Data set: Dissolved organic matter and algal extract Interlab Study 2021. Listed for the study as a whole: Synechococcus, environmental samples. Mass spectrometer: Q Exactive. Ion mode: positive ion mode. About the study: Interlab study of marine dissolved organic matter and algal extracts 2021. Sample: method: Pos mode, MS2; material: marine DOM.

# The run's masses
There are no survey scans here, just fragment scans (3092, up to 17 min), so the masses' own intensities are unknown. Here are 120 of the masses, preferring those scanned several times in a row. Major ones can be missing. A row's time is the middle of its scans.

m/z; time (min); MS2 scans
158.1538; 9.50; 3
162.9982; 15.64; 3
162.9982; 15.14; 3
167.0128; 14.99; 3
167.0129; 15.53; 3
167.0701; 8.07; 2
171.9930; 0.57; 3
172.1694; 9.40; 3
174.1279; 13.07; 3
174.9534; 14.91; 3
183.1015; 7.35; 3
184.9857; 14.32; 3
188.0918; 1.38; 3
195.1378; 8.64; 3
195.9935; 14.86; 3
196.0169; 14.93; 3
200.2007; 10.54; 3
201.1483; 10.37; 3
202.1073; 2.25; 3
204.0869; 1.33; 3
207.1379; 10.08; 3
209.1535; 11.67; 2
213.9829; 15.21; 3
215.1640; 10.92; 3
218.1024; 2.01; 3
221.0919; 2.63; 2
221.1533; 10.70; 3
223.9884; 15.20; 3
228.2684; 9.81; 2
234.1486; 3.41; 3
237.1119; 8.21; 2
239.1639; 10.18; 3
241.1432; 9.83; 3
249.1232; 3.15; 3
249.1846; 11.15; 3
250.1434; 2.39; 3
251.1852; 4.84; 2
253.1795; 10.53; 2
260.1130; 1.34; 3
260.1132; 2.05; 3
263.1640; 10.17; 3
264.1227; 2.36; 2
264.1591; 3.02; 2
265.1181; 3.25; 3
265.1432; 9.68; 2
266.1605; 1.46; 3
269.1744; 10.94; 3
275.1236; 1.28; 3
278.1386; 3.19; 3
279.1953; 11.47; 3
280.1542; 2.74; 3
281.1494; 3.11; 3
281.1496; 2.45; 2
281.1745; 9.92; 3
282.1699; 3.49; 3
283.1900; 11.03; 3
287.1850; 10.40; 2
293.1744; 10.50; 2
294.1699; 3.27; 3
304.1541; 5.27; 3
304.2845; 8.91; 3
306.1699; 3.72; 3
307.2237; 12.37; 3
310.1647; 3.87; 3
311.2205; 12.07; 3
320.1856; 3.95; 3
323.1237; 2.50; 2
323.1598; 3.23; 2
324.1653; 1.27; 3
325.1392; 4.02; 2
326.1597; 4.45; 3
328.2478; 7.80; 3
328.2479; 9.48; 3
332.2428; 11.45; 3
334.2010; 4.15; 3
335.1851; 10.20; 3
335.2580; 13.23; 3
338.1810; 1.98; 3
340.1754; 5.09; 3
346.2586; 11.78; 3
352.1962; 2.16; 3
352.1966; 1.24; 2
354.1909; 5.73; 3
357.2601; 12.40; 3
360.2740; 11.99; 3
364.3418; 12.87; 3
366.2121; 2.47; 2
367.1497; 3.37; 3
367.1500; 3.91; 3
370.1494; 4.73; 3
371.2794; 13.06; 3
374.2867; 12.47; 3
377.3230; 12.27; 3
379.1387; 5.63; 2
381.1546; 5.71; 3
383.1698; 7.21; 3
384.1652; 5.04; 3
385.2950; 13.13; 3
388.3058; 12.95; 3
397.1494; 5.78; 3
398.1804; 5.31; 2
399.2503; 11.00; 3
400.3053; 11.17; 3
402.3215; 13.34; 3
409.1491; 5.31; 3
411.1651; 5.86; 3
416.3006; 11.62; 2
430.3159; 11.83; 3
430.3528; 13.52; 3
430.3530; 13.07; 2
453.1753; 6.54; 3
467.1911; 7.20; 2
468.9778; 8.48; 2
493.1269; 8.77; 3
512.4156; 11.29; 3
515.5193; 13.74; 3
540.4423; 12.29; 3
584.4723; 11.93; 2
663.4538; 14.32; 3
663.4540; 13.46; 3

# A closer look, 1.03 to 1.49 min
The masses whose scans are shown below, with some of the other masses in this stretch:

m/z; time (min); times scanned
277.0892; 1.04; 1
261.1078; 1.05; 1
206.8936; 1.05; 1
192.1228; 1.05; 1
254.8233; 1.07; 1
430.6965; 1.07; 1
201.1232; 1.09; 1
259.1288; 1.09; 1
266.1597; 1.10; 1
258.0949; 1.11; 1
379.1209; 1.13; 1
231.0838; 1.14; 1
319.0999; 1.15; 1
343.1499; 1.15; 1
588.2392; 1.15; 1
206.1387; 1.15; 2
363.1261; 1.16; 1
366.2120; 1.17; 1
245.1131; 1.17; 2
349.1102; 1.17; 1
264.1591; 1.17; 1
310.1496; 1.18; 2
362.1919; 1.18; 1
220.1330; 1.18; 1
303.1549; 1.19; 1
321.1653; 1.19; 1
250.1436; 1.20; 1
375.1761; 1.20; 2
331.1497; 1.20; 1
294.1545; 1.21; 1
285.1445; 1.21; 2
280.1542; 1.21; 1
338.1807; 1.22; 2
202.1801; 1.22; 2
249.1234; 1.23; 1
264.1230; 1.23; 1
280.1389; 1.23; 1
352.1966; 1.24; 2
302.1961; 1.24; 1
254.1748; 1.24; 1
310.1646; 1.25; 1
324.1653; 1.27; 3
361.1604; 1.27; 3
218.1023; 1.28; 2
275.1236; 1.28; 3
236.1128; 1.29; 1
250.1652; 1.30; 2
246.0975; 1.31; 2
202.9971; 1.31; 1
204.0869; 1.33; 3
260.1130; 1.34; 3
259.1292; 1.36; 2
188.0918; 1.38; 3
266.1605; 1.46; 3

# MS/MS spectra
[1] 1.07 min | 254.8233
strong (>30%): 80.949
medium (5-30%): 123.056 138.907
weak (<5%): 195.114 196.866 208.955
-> Reads as inorganic or metal-containing ion. (p = 0.80)

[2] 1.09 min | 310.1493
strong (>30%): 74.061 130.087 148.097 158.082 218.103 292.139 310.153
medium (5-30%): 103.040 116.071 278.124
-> Likely formula C12H23NO8 ([M+H]+, ion C12H24NO8+). (p = 0.96).
Peak assignments: 74.061 = C3H8NO+ | 103.040 = C4H7O3+ | 116.071 = C5H10NO2+ loss of C7H14O6 | 130.087 = C6H12NO2+ loss of C6H12O6 | 148.097 = C6H14NO3+ loss of C6H10O5 | 158.082 = C7H12NO3+ loss of C5H12O5 | 218.103 = C9H16NO5+ loss of C3H8O3 | 278.124 = C11H20NO7+ loss of CH4O | 310.153 = C12H24NO8+ precursor

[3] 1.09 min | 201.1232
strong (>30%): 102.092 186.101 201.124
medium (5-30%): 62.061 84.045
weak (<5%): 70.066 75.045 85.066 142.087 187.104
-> Ion formula C9H17N2O3+; adduct and structure open. (p = 1.00).
Peak assignments: 62.061 = C2H8NO+ loss of C7H9NO2 | 70.066 = C4H8N+ loss of C5H9NO3 | 75.045 = C3H7O2+ loss of C6H10N2O | 84.045 = C4H6NO+ loss of C5H11NO2 | 85.066 = C5H9O+ loss of C4H8N2O2 | 102.092 = C5H12NO+ loss of C4H5NO2 | 142.087 = C7H12NO2+ loss of C2H5NO | 201.124 = C9H17N2O3+ precursor

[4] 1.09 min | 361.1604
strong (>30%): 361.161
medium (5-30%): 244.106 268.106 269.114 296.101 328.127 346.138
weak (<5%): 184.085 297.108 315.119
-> Likely formula C15H24N2O8 ([M+H]+, ion C15H25N2O8+). (p = 0.97).
Peak assignments: 184.085 = C8H12N2O3+• | 244.106 = C10H16N2O5+• | 268.106 = C12H16N2O5+• | 269.114 = C12H17N2O5+ loss of C3H8O3 | 296.101 = C13H16N2O6+• | 315.119 = C13H19N2O7+ loss of C2H6O | 328.127 = C14H20N2O7+• | 346.138 = C14H22N2O8+• | 361.161 = C15H25N2O8+ precursor

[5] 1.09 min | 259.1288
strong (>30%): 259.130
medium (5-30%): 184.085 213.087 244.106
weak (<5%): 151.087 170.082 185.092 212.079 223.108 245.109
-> Ion formula C11H19N2O5+; adduct and structure open. (p = 1.00).
Peak assignments: 151.087 = C8H11N2O+ loss of C3H8O4 | 170.082 = C8H12NO3+ loss of C3H7NO2 | 184.085 = C8H12N2O3+• | 185.092 = C8H13N2O3+ loss of C3H6O2 | 212.079 = C9H12N2O4+• | 213.087 = C9H13N2O4+ loss of C2H6O | 223.108 = C11H15N2O3+ loss of 2 H2O | 244.106 = C10H16N2O5+• | 259.130 = C11H19N2O5+ precursor

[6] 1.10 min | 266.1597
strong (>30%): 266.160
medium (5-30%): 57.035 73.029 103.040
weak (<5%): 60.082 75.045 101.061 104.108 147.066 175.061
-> Best ion formula, uncertain: C11H24NO6+. This spectrum alone may not be enough to confirm it. (p = 0.67).
Peak assignments: 57.035 = C3H5O+ | 60.082 = C3H10N+ | 73.029 = C3H5O2+ loss of C8H19NO4 | 75.045 = C3H7O2+ loss of C8H17NO4 | 101.061 = C5H9O2+ loss of C6H15NO4 | 103.040 = C4H7O3+ loss of C7H17NO3 | 104.108 = C5H14NO+ loss of C6H10O5 | 147.066 = C6H11O4+ loss of C5H13NO2 | 266.160 = C11H24NO6+ precursor
Possible structures for C11H24NO6 [M]+ (probability): 0.30 C[N+](C)(C)CCOC1OC(CO)C(O)C(O)C1O | 0.03 C[N+](C)(C)CCOCC1OC(O)C(O)C(O)C1O | 0.67 other

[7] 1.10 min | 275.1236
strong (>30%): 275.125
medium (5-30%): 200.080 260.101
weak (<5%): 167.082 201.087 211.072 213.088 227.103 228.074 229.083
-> Likely formula C11H18N2O6 ([M+H]+, ion C11H19N2O6+). (p = 0.99).
Peak assignments: 167.082 = C8H11N2O2+ loss of C3H8O4 | 200.080 = C8H12N2O4+• | 201.087 = C8H13N2O4+ loss of C3H6O2 | 211.072 = C9H11N2O4+ | 213.088 = C9H13N2O4+ loss of C2H6O2 | 227.103 = C10H15N2O4+ loss of CH4O2 | 228.074 = C9H12N2O5+• | 229.083 = C9H13N2O5+ loss of C2H6O | 260.101 = C10H16N2O6+• | 275.125 = C11H19N2O6+ precursor

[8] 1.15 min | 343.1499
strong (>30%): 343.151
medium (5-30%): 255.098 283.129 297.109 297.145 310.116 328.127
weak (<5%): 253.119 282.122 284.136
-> Ion formula C15H23N2O7+; adduct and structure open. (p = 1.00). Likely class: Carboxylic acids and derivatives.
Peak assignments: 253.119 = C12H17N2O4+ loss of C3H6O3 | 255.098 = C11H15N2O5+ loss of C4H8O2 | 282.122 = C13H18N2O5+• | 283.129 = C13H19N2O5+ loss of C2H4O2 | 297.109 = C13H17N2O6+ loss of C2H6O | 297.145 = C14H21N2O5+ loss of CH2O2 | 310.116 = C14H18N2O6+• | 328.127 = C14H20N2O7+• | 343.151 = C15H23N2O7+ precursor

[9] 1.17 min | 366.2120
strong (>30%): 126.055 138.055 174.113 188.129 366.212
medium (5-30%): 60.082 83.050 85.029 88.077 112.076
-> Small ions: 138.055 C7H8NO2+, 126.055 C6H8NO2+, 112.076 C6H10NO+, 88.077 C4H10NO+, 85.029 C4H5O2+, 83.050 C5H7O+. Possible markers: 85.029 (the acylcarnitine marker).

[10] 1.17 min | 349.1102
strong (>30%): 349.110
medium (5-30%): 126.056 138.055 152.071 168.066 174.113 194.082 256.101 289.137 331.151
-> Small ions: 138.055 C7H8NO2+, 126.056 C6H8NO2+.

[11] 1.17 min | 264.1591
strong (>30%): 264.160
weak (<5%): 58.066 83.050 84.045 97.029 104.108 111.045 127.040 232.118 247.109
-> Best ion formula, uncertain: C15H22NO3+. This spectrum alone may not be enough to confirm it. (p = 0.71).
Peak assignments: 58.066 = C3H8N+ | 83.050 = C5H7O+ loss of C10H15NO2 | 84.045 = C4H6NO+ loss of C11H16O2 | 97.029 = C5H5O2+ loss of C10H17NO | 104.108 = C5H14NO+ loss of C10H8O2 | 111.045 = C6H7O2+ loss of C9H15NO | 127.040 = C6H7O3+ loss of C9H15N | 264.160 = C15H22NO3+ precursor

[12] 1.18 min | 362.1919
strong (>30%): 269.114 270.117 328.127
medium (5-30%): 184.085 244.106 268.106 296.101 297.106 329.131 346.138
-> Probably not a sample metabolite as such: calcium adduct ion, CaC15H34N2O3S+. (p = 0.67)

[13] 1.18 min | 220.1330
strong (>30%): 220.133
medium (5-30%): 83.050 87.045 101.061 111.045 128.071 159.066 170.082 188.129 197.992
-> Best ion formula, uncertain: C13H18NO2+. (p = 0.59).
Peak assignments: 83.050 = C5H7O+ loss of C8H11NO | 87.045 = C4H7O2+ loss of C9H11N | 101.061 = C5H9O2+ loss of C8H9N | 111.045 = C6H7O2+ loss of C7H11N | 128.071 = C6H10NO2+ loss of C7H8 | 220.133 = C13H18NO2+ precursor

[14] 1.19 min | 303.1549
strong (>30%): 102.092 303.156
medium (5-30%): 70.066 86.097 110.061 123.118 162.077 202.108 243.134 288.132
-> Best ion formula, uncertain: C13H23N2O6+. (p = 0.72).
Peak assignments: 70.066 = C4H8N+ | 86.097 = C5H12N+ | 102.092 = C5H12NO+ | 110.061 = C6H8NO+ loss of C7H15NO5 | 123.118 = C9H15+ loss of C4H8N2O6 | 162.077 = C6H12NO4+ loss of C7H11NO2 | 202.108 = C9H16NO4+ loss of C4H7NO2 | 288.132 = C12H20N2O6+• | 303.156 = C13H23N2O6+ precursor

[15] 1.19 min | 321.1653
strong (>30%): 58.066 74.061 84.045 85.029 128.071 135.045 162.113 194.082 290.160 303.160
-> Likely formula C13H24N2O7 ([M+H]+, ion C13H25N2O7+). (p = 0.84).
Peak assignments: 58.066 = C3H8N+ | 74.061 = C3H8NO+ | 84.045 = C4H6NO+ | 85.029 = C4H5O2+ | 128.071 = C6H10NO2+ loss of C7H15NO5 | 135.045 = C8H7O2+ | 162.113 = C7H16NO3+ loss of C6H9NO4 | 194.082 = C10H12NO3+

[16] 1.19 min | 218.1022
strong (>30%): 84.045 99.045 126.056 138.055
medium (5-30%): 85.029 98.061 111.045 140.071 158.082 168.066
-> Ion formula C9H16NO5+; adduct and structure open. (p = 1.00).
Peak assignments: 84.045 = C4H6NO+ loss of C5H10O4 | 85.029 = C4H5O2+ loss of C5H11NO3 | 98.061 = C5H8NO+ loss of C4H8O4 | 99.045 = C5H7O2+ loss of C4H9NO3 | 111.045 = C6H7O2+ loss of C3H9NO3 | 126.056 = C6H8NO2+ loss of C3H8O3 | 138.055 = C7H8NO2+ | 140.071 = C7H10NO2+ loss of C2H6O3 | 158.082 = C7H12NO3+ loss of C2H4O2 | 168.066 = C8H10NO3+

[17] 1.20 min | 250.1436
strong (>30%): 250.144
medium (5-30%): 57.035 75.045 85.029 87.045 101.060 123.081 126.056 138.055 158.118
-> Best ion formula, uncertain: C14H20NO3+. (p = 0.82).
Peak assignments: 57.035 = C3H5O+ loss of C11H15NO2 | 75.045 = C3H7O2+ loss of C11H13NO | 85.029 = C4H5O2+ loss of C10H15NO | 87.045 = C4H7O2+ loss of C10H13NO | 101.060 = C5H9O2+ loss of C9H11NO | 126.056 = C6H8NO2+ loss of C8H12O | 138.055 = C7H8NO2+ loss of C7H12O | 158.118 = C8H16NO2+ loss of C6H4O | 250.144 = C14H20NO3+ precursor

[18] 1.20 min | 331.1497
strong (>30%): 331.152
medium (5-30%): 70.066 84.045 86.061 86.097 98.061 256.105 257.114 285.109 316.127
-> Likely formula C14H22N2O7 ([M+H]+, ion C14H23N2O7+). (p = 0.94).
Peak assignments: 70.066 = C4H8N+ | 84.045 = C4H6NO+ | 86.061 = C4H8NO+ | 86.097 = C5H12N+ | 98.061 = C5H8NO+ | 257.114 = C11H17N2O5+ loss of C3H6O2 | 285.109 = C12H17N2O6+ loss of C2H6O | 316.127 = C13H20N2O7+• | 331.152 = C14H23N2O7+ precursor

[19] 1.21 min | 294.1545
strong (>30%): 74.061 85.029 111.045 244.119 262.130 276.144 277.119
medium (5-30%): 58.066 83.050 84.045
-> Likely formula C12H23NO7 ([M+H]+, ion C12H24NO7+). (p = 0.94).
Peak assignments: 58.066 = C3H8N+ | 74.061 = C3H8NO+ | 83.050 = C5H7O+ | 84.045 = C4H6NO+ | 85.029 = C4H5O2+ | 111.045 = C6H7O2+ | 244.119 = C11H18NO5+ | 262.130 = C11H20NO6+ loss of CH4O

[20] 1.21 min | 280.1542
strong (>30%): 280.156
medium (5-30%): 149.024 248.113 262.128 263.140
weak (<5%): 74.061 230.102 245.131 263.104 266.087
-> Best ion formula, uncertain: C15H22NO4+. This spectrum alone may not be enough to confirm it. (p = 0.50).
Peak assignments: 74.061 = C3H8NO+ | 149.024 = C8H5O3+ loss of C7H17NO | 280.156 = C15H22NO4+ precursor

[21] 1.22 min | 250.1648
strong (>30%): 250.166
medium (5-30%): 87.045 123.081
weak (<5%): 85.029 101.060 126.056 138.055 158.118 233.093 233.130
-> Ion formula C11H24NO5+; adduct and structure open. (p = 0.97).
Peak assignments: 85.029 = C4H5O2+ | 87.045 = C4H7O2+ loss of C7H17NO3 | 101.060 = C5H9O2+ loss of C6H15NO3 | 126.056 = C6H8NO2+ | 158.118 = C8H16NO2+ loss of C3H8O3 | 250.166 = C11H24NO5+ precursor

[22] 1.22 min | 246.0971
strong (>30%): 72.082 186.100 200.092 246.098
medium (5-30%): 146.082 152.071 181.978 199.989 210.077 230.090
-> Ion formula C10H16NO6+; adduct and structure open. (p = 0.93).
Peak assignments: 72.082 = C4H10N+ loss of C6H6O6 | 146.082 = C6H12NO3+ loss of C4H4O3 | 152.071 = C8H10NO2+ loss of C2H6O4 | 200.092 = C9H14NO4+ loss of CH2O2 | 210.077 = C10H12NO4+ loss of 2 H2O | 246.098 = C10H16NO6+ precursor

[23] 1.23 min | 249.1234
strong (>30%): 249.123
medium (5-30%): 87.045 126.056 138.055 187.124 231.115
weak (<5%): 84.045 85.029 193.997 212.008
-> Best ion formula, uncertain: C13H17N2O3+. (p = 0.72).
Peak assignments: 84.045 = C4H6NO+ loss of C9H11NO2 | 85.029 = C4H5O2+ loss of C9H12N2O | 87.045 = C4H7O2+ loss of C9H10N2O | 126.056 = C6H8NO2+ loss of C7H9NO | 138.055 = C7H8NO2+ loss of C6H9NO | 187.124 = C12H15N2+ loss of CH2O3 | 231.115 = C13H15N2O2+ loss of H2O | 249.123 = C13H17N2O3+ precursor

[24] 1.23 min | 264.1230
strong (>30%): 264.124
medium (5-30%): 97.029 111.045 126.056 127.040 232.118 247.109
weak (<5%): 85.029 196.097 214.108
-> Ion formula C14H18NO4+; adduct and structure open. (p = 0.96).
Peak assignments: 85.029 = C4H5O2+ loss of C10H13NO2 | 97.029 = C5H5O2+ loss of C9H13NO2 | 111.045 = C6H7O2+ loss of C8H11NO2 | 126.056 = C6H8NO2+ loss of C8H10O2 | 127.040 = C6H7O3+ loss of C8H11NO | 196.097 = C10H14NO3+ loss of C4H4O | 214.108 = C10H16NO4+ loss of C4H2 | 264.124 = C14H18NO4+ precursor

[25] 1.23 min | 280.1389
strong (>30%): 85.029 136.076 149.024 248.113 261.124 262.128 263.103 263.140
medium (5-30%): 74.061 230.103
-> Likely formula C11H21NO7 ([M+H]+, ion C11H22NO7+). (p = 0.94).
Peak assignments: 74.061 = C3H8NO+ | 85.029 = C4H5O2+ loss of C7H17NO5 | 136.076 = C8H10NO+ | 149.024 = C8H5O3+ | 230.103 = C10H16NO5+ | 248.113 = C10H18NO6+ loss of CH4O

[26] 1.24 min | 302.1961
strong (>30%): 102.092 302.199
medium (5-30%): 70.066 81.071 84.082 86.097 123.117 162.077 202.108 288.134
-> Tentative formulas, best first: C15H28NO5+, score 0.80. If right, neutral C15H27NO5, [M+H]+. Under C15H28NO5+: assigned ions: 202.108 C9H16NO4+, 162.077 C6H12NO4+, 123.117 C9H15+, 102.092 C5H12NO+, 86.097 C5H12N+, 84.082 C5H10N+, 81.071 C6H9+, 70.066 C4H8N+.

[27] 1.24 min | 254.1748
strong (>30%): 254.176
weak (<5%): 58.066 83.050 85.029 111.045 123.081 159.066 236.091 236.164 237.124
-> Best ion formula, uncertain: C14H24NO3+. (p = 0.82).
Peak assignments: 58.066 = C3H8N+ loss of C11H16O3 | 83.050 = C5H7O+ loss of C9H17NO2 | 85.029 = C4H5O2+ loss of C10H19NO | 111.045 = C6H7O2+ loss of C8H17NO | 254.176 = C14H24NO3+ precursor

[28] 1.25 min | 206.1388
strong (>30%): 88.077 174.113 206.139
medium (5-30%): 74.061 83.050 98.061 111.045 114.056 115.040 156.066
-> Ion formula C9H20NO4+; adduct and structure open. This scan alone may not settle the call. (p = 0.96).
Peak assignments: 74.061 = C3H8NO+ loss of C6H12O3 | 83.050 = C5H7O+ | 88.077 = C4H10NO+ loss of C5H10O3 | 98.061 = C5H8NO+ | 111.045 = C6H7O2+ | 174.113 = C8H16NO3+ loss of CH4O | 206.139 = C9H20NO4+ precursor

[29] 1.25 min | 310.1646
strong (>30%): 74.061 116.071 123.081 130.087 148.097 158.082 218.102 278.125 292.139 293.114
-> Small ions: 148.097 C6H14NO3+, 130.087 C6H12NO2+, 116.071 C5H10NO2+.

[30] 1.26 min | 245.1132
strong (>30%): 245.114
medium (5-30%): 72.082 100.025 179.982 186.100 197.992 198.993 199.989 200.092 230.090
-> Likely formula C10H16N2O5 ([M+H]+, ion C10H17N2O5+). (p = 0.71).
Peak assignments: 72.082 = C4H10N+ loss of C6H7NO5 | 200.092 = C9H14NO4+ loss of CH3NO | 230.090 = C9H14N2O5+• | 245.114 = C10H17N2O5+ precursor
Possible structures for C10H16N2O5 [M+H]+ (probability): 0.27 Palythine, COC1=C(N)CC(O)(CO)CC1=NCC(=O)O | 0.73 other

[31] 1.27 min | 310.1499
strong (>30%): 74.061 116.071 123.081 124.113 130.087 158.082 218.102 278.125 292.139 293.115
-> Neutral losses: CH4O to 278.125, C6H12O6 to 130.087. Small ions: 130.087 C6H12NO2+, 116.071 C5H10NO2+, 74.061 C3H8NO+.

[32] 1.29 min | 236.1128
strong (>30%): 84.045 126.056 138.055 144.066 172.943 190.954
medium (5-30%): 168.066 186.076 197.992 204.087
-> Likely Methyl 2-acetamido-2-deoxy-glucopyranoside, COC1OC(CO)C(O)C(O)C1NC(C)=O or a close isomer (C9H17NO6, [M+H]+). (p = 0.71). Likely class: Organooxygen compounds.
Peak assignments: 84.045 = C4H6NO+ loss of C5H12O5 | 126.056 = C6H8NO2+ | 138.055 = C7H8NO2+ | 144.066 = C6H10NO3+ loss of C3H8O3 | 168.066 = C8H10NO3+ | 186.076 = C8H12NO4+ | 204.087 = C8H14NO5+ loss of CH4O

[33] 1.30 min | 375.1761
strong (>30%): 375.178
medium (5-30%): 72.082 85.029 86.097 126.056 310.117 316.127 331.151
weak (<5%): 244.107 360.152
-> Likely formula C16H26N2O8 ([M+H]+, ion C16H27N2O8+). (p = 0.90).
Peak assignments: 72.082 = C4H10N+ | 85.029 = C4H5O2+ | 86.097 = C5H12N+ | 126.056 = C6H8NO2+ | 244.107 = C10H16N2O5+• | 310.117 = C14H18N2O6+• | 316.127 = C13H20N2O7+• | 331.151 = C14H23N2O7+ loss of C2H4O | 375.178 = C16H27N2O8+ precursor

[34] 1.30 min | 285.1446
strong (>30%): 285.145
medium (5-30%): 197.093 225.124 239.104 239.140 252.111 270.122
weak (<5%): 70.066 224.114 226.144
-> Likely Palythene, CC=CNC1=C(OC)C(=NCC(=O)O)CC(O)(CO)C1 or a close isomer (C13H20N2O5, [M+H]+). (p = 0.73). Likely class: Carboxylic acids and derivatives.
Peak assignments: 70.066 = C4H8N+ | 197.093 = C9H13N2O3+ loss of C4H8O2 | 225.124 = C11H17N2O3+ loss of C2H4O2 | 226.144 = C12H20NO3+ loss of CHNO2 | 239.104 = C11H15N2O4+ loss of C2H6O | 239.140 = C12H19N2O3+ loss of CH2O2 | 252.111 = C12H16N2O4+• | 270.122 = C12H18N2O5+• | 285.145 = C13H21N2O5+ precursor
Possible structures for C13H20N2O5 [M+H]+ (probability): 0.40 Palythene, CC=CNC1=C(OC)C(=NCC(=O)O)CC(O)(CO)C1 | 0.60 other

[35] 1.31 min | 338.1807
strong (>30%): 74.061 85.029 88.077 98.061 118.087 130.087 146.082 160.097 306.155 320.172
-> Likely formula C14H27NO8 ([M+H]+, ion C14H28NO8+). (p = 0.94).
Peak assignments: 74.061 = C3H8NO+ | 85.029 = C4H5O2+ | 88.077 = C4H10NO+ | 98.061 = C5H8NO+ | 118.087 = C5H12NO2+ | 130.087 = C6H12NO2+ | 146.082 = C6H12NO3+ loss of C8H16O5 | 160.097 = C7H14NO3+ loss of C7H14O5 | 306.155 = C13H24NO7+ loss of CH4O | 320.172 = C14H26NO7+ loss of H2O

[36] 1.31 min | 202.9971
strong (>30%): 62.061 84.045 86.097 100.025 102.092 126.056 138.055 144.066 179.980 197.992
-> No confident match or formula.

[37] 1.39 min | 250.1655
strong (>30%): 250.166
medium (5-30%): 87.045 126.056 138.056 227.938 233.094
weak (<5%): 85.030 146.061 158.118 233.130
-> Best ion formula, uncertain: C11H24NO5+. (p = 0.71).
Peak assignments: 85.030 = C4H5O2+ | 87.045 = C4H7O2+ loss of C7H17NO3 | 126.056 = C6H8NO2+ | 158.118 = C8H16NO2+ loss of C3H8O3 | 250.166 = C11H24NO5+ precursor

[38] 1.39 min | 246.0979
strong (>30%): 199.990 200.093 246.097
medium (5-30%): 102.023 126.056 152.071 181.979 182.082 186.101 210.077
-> Best ion formula, uncertain: C10H16NO6+. This scan alone may not settle the call. (p = 0.74).
Peak assignments: 126.056 = C6H8NO2+ loss of C4H8O4 | 152.071 = C8H10NO2+ loss of C2H6O4 | 182.082 = C9H12NO3+ loss of CH2O2 + H2O | 200.093 = C9H14NO4+ loss of CH2O2 | 210.077 = C10H12NO4+ loss of 2 H2O | 246.097 = C10H16NO6+ precursor
Possible structures for C10H15NO6 [M+H]+ (probability): 0.12 Mycosporine glycine, COC1=C(NCC(=O)O)CC(O)(CO)CC1=O | 0.88 other

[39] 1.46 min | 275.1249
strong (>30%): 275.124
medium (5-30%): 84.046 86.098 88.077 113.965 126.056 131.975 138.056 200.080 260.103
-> Likely formula C11H18N2O6 ([M+H]+, ion C11H19N2O6+). This scan alone may not settle the call. (p = 0.72).
Peak assignments: 86.098 = C5H12N+ loss of C6H7NO6 | 126.056 = C6H8NO2+ loss of C5H11NO4 | 138.056 = C7H8NO2+ loss of C4H11NO4 | 200.080 = C8H12N2O4+• | 260.103 = C10H16N2O6+• | 275.124 = C11H19N2O6+ precursor

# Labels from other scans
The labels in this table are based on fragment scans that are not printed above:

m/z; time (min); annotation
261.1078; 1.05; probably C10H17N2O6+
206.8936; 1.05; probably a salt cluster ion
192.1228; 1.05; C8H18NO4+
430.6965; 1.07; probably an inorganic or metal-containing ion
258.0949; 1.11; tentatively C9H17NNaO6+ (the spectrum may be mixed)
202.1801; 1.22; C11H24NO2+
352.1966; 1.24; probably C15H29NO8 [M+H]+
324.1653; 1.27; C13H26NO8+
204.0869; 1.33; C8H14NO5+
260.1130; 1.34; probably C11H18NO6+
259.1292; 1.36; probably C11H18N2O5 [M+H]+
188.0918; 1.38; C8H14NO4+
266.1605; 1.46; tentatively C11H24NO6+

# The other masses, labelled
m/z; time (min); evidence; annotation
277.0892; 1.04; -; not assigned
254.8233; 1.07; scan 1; probably an inorganic or metal-containing ion
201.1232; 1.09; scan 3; C9H17N2O3+
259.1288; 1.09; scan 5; C11H19N2O5+
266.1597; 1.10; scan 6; tentatively C11H24NO6+
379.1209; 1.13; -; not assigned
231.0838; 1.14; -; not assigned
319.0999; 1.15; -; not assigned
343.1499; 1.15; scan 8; C15H23N2O7+
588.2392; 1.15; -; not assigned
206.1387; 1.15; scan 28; probably C9H20NO4+
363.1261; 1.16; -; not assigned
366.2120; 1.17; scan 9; not assigned
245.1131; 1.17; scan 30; probably C10H16N2O5 [M+H]+
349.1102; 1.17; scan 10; not assigned
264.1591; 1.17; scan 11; tentatively C15H22NO3+
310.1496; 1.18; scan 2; probably C12H23NO8 [M+H]+
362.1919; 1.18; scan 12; probably a calcium adduct ion
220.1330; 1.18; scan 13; tentatively C13H18NO2+
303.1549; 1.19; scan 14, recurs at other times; tentatively C13H23N2O6+ (perhaps background, or a peak's tail)
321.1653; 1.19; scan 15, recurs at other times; probably C13H24N2O7 [M+H]+ (perhaps background, or a peak's tail)
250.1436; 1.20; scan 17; tentatively C14H20NO3+
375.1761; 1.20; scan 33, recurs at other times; probably C16H26N2O8 [M+H]+ (perhaps background, or a peak's tail)
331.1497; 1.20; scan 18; probably C14H22N2O7 [M+H]+
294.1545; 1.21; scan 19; probably C12H23NO7 [M+H]+
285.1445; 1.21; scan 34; likely Palythene or an isomer, C13H20N2O5 [M+H]+
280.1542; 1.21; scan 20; tentatively C15H22NO4+
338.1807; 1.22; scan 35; probably C14H27NO8 [M+H]+
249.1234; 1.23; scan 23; tentatively C13H17N2O3+
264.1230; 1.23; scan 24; C14H18NO4+
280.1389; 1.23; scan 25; probably C11H21NO7 [M+H]+
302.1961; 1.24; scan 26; not assigned
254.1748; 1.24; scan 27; tentatively C14H24NO3+
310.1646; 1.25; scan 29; not assigned
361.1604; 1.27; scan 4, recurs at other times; probably C15H24N2O8 [M+H]+ (perhaps background, or a peak's tail)
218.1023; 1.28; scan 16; C9H16NO5+
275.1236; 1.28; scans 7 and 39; probably C11H18N2O6 [M+H]+
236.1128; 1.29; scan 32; likely Methyl 2-acetamido-2-deoxy-glucopyranoside or an isomer, C9H17NO6 [M+H]+
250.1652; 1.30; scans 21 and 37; C11H24NO5+
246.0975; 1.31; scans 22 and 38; C10H16NO6+
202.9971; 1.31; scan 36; not assigned